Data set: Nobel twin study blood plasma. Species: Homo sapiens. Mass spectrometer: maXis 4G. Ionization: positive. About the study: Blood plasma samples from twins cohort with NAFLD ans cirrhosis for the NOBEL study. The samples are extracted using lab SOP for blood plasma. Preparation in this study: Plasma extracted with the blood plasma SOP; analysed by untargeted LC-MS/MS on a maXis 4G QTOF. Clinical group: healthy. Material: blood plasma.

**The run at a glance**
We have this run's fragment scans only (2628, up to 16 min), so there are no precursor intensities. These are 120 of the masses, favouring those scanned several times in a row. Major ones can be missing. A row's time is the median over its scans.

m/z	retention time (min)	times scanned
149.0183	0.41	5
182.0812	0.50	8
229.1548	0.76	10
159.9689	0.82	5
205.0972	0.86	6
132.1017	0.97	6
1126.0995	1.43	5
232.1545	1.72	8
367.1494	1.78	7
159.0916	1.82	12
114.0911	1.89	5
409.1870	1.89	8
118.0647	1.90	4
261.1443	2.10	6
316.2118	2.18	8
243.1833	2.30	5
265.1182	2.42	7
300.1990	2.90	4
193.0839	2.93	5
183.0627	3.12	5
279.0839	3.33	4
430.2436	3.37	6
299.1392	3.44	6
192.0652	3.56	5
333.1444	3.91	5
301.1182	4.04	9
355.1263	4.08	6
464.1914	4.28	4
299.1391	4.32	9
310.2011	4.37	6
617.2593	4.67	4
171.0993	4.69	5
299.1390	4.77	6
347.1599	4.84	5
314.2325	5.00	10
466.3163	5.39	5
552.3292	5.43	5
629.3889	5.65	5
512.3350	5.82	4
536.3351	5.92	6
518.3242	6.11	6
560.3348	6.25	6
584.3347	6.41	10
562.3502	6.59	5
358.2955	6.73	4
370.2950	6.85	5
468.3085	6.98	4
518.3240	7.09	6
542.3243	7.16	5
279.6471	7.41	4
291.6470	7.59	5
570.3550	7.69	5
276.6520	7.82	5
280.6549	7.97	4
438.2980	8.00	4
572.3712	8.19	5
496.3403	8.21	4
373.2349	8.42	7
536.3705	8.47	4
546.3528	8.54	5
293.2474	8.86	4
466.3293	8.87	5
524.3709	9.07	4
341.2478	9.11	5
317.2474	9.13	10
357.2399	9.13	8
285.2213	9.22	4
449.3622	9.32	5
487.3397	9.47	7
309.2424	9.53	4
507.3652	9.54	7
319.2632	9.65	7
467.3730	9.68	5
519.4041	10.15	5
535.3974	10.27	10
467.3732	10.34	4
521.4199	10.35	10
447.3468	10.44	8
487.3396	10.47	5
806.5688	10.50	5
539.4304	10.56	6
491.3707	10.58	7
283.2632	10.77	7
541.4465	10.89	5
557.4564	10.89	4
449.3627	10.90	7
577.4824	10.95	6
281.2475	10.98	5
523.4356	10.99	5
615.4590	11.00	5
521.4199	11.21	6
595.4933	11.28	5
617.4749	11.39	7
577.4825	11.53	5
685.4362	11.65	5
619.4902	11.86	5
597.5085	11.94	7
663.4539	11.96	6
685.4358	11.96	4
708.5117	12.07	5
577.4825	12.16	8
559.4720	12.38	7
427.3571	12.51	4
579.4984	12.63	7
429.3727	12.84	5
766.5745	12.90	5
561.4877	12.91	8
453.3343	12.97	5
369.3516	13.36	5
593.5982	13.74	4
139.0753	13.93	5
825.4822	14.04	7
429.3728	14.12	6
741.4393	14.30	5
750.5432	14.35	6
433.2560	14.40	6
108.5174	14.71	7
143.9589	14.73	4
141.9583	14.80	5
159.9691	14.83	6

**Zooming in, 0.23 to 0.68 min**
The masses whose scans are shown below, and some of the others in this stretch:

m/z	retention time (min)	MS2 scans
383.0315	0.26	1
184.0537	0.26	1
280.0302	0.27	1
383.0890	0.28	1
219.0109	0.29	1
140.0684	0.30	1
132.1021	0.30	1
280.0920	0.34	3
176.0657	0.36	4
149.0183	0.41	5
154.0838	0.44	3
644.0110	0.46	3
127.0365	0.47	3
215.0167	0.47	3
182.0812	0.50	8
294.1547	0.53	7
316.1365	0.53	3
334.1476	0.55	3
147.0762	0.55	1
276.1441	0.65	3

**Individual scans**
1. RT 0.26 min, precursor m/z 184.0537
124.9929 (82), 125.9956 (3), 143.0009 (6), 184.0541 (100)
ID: Tentative formulas, best first: C7H10N3OS+ 0.64. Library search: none.

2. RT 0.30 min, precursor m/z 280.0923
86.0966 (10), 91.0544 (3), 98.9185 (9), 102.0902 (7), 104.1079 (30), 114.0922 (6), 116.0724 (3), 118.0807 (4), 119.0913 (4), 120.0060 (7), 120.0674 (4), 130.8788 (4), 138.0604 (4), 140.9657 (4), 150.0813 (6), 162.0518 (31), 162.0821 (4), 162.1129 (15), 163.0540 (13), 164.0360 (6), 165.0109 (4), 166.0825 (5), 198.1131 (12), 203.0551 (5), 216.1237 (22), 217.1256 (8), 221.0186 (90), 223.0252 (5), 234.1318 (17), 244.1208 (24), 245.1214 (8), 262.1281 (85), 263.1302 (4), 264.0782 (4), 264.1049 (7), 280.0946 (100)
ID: Losses from the precursor: C3H9N to 221.0186. Fragments with one fitting formula: 86.0966 C5H12N+. No formula scored well. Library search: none.

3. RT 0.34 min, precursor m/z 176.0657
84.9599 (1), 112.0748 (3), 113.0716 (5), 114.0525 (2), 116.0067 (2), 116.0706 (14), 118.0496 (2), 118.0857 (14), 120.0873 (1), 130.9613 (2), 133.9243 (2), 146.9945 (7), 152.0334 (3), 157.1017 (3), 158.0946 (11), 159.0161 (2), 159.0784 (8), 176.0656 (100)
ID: Fragments with one fitting formula: 118.0496 C4H8NO3+. No formula scored well. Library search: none.

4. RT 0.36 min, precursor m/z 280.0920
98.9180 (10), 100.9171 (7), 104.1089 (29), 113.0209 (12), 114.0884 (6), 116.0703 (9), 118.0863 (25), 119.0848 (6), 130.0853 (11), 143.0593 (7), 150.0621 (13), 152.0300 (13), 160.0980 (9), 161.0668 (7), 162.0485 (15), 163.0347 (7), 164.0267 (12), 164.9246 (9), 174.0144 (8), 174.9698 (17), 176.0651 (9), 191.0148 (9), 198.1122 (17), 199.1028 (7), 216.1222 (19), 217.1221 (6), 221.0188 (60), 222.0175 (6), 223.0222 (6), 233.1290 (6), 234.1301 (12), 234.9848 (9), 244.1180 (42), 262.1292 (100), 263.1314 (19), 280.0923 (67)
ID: Best ion formula, uncertain: C8H20NNaO6P+. Some main peaks are unassigned, so the spectrum may be mixed.

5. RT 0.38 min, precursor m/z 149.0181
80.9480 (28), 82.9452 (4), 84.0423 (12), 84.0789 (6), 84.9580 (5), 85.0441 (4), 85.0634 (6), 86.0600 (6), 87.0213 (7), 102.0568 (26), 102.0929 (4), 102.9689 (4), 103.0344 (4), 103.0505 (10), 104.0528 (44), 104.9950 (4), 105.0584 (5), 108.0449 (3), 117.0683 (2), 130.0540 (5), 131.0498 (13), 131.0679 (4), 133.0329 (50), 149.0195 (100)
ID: No formula scored well. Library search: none.

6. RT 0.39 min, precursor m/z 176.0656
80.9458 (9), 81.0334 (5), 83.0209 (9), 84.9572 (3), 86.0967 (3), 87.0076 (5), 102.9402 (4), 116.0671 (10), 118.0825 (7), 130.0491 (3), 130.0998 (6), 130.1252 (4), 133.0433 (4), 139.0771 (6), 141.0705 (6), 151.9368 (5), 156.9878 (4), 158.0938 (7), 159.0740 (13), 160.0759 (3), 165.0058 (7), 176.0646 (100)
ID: Fragments with one fitting formula: 130.0491 C5H8NO3+, 87.0076 C3H3O3+. No formula scored well. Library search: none.

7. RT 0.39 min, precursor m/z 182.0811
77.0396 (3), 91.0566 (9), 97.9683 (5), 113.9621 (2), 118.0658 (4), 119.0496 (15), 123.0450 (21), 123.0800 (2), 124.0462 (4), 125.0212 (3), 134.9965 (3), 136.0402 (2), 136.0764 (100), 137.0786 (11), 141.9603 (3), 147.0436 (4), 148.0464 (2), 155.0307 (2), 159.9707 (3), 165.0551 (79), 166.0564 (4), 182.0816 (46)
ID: Best structure, with high confidence: Tyrosine, NC(Cc1ccc(O)cc1)C(=O)O (C9H11NO3, [M+H]+). This scan alone may not settle the call.
Assigned peaks:
  182.0816 C9H12NO3+ (precursor)
  165.0551 C9H9O3+ loss of NH3
  136.0764 C8H10NO+ tyrosine immonium
  119.0496 C8H7O+ loss of CH5NO2
Chance of each structure for C9H11NO3 [M+H]+:
  Tyrosine, NC(Cc1ccc(O)cc1)C(=O)O (0.91)
  none of these (0.09)

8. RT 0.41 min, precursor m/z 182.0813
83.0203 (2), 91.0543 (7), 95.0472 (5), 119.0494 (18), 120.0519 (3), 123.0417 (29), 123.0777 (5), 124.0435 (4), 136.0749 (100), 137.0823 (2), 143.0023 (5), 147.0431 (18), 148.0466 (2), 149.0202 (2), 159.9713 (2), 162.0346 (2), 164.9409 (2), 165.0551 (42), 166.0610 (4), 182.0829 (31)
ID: Likely Tyrosine, NC(Cc1ccc(O)cc1)C(=O)O (C9H11NO3, [M+H]+). Class: Carboxylic acids and derivatives. This scan alone may not settle the call.
Assigned peaks:
  182.0829 C9H12NO3+ (precursor)
  165.0551 C9H9O3+ loss of NH3
  147.0431 C9H7O2+ loss of H2O + NH3
  136.0749 C8H10NO+ tyrosine immonium
  119.0494 C8H7O+ loss of CH5NO2
  91.0543 C7H7+ benzyl/tropylium
Chance of each structure for C9H11NO3 [M+H]+:
  Tyrosine, NC(Cc1ccc(O)cc1)C(=O)O (0.88)
  none of these (0.12)

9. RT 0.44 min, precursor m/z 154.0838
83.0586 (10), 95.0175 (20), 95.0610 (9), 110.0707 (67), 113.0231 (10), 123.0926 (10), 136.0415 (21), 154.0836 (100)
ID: Best ion formula, uncertain: C6H13NNaO2+. This scan alone may not settle the call.

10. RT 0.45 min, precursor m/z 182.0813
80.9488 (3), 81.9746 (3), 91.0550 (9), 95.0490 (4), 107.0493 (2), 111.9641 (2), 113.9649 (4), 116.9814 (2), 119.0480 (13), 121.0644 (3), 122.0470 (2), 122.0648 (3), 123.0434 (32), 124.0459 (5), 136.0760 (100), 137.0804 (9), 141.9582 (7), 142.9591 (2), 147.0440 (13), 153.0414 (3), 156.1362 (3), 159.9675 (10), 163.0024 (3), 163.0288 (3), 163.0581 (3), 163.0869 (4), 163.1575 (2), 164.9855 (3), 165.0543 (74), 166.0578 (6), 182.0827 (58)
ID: Losses from the precursor: NH3 to 165.0543, H2O + NH3 to 147.0440, CH2O2 to 136.0760. Fragments with one fitting formula: 123.0434 C7H7O2+. No formula scored well. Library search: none.

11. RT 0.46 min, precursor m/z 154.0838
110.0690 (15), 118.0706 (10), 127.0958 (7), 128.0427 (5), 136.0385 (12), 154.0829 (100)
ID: Best ion formula, uncertain: C6H13NNaO2+. This scan alone may not settle the call.

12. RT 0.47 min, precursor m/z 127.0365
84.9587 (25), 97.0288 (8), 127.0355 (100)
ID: Best ion formula, uncertain: C4H8NaO3+. This scan alone may not settle the call.

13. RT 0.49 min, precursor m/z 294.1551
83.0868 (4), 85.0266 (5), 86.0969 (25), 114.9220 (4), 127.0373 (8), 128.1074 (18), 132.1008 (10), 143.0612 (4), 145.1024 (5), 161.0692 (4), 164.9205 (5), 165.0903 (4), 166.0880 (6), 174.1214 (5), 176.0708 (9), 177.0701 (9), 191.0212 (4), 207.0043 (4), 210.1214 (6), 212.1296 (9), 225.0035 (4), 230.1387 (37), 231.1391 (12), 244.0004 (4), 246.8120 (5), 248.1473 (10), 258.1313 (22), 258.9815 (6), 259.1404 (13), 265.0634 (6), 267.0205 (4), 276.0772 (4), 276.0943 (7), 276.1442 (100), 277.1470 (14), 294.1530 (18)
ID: C12H24NO7+; most likely C12H23NO7 as [M+H]+. No structure assigned.
Assigned peaks:
  294.1530 C12H24NO7+ (precursor)
  276.1442 C12H22NO6+ loss of H2O
  230.1387 C11H20NO4+ loss of CH2O2 + H2O
  176.0708 C10H10NO2+
  165.0903 C10H13O2+
  132.1008 C6H14NO2+
  128.1074 C7H14NO+
  86.0969 C5H12N+

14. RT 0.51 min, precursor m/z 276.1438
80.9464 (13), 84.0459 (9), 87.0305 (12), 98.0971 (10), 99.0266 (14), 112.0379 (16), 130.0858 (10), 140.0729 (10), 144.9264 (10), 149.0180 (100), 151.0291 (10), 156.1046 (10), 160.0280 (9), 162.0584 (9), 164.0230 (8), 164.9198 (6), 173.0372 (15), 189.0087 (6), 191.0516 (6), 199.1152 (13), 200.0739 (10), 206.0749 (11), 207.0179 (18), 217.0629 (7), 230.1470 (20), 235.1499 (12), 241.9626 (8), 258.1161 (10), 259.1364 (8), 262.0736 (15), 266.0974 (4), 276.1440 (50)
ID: Ion formula C12H22NO6+; adduct and structure open. This scan alone may not settle the call. Some main peaks are unassigned, so the spectrum may be mixed.

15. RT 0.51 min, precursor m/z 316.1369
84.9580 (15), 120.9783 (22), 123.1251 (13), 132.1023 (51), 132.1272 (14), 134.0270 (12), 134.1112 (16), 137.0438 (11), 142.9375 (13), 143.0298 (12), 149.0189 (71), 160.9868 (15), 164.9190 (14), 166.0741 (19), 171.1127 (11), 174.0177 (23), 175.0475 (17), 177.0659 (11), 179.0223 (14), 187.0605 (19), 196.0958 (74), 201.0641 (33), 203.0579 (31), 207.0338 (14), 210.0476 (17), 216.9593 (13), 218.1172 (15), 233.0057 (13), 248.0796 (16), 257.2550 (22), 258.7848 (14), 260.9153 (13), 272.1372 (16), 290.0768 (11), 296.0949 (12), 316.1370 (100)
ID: Elutes with scan 13, and together they fit one molecule, C12H23NO7, as [M+H]+ there and [M+Na]+ here. So this ion is probably C12H23NNaO7+.

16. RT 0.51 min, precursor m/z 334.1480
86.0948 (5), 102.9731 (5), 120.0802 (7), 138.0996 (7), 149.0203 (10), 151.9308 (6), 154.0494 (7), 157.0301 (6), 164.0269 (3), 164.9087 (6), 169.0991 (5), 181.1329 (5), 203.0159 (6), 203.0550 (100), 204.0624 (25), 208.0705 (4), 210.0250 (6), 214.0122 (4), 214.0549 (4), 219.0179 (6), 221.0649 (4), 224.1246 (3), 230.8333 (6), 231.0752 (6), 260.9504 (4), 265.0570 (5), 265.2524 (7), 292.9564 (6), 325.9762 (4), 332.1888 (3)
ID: Best ion formula, uncertain: C18H24NO3S+. This scan alone may not settle the call. Some main peaks are unassigned, so the spectrum may be mixed.

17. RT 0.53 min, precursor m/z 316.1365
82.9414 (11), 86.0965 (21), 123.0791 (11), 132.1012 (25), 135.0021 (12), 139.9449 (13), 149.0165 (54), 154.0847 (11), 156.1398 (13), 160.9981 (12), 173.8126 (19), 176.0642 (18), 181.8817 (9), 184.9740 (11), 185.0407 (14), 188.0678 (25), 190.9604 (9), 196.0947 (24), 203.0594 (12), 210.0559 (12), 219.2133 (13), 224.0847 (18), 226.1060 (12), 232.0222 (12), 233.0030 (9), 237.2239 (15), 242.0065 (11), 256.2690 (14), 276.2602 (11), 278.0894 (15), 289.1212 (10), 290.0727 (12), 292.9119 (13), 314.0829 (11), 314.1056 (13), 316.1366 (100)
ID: Elutes with scan 13, and the two masses fit one molecule, C12H23NO7, as [M+H]+ there and [M+Na]+ here. So this ion is probably C12H23NNaO7+.

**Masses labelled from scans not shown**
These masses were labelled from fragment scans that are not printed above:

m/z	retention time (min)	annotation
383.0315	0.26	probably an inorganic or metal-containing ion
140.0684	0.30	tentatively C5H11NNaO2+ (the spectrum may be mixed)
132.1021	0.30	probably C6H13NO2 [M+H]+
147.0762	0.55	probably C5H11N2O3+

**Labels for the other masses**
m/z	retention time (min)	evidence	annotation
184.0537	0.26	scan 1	no label
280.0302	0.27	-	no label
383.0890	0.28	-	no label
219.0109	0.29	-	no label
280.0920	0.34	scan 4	tentatively C8H20NNaO6P+ (the spectrum may be mixed)
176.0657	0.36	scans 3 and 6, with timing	probably [M+2Na-H]+ of the molecule that gives 132.1021 (C6H13NO2)
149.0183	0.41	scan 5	no label
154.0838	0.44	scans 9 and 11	tentatively C6H13NNaO2+
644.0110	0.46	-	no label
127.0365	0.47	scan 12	tentatively C4H8NaO3+
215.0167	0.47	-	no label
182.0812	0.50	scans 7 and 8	likely Tyrosine, C9H11NO3 [M+H]+
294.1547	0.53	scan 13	probably C12H23NO7 [M+H]+
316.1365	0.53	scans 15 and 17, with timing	probably [M+Na]+ of the molecule that gives 294.1547 (C12H23NO7)
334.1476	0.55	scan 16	tentatively C18H24NO3S+ (the spectrum may be mixed)
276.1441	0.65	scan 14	probably C12H22NO6+ (the spectrum may be mixed)

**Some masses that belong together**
- At 0.30 min, 2 masses probably come from one molecule, C6H13NO2: 132.1021 [M+H]+ and 176.0657 [M+2Na-H]+.
- At 0.53 min, 2 masses probably come from one molecule, C12H23NO7: 294.1547 [M+H]+ and 316.1365 [M+Na]+.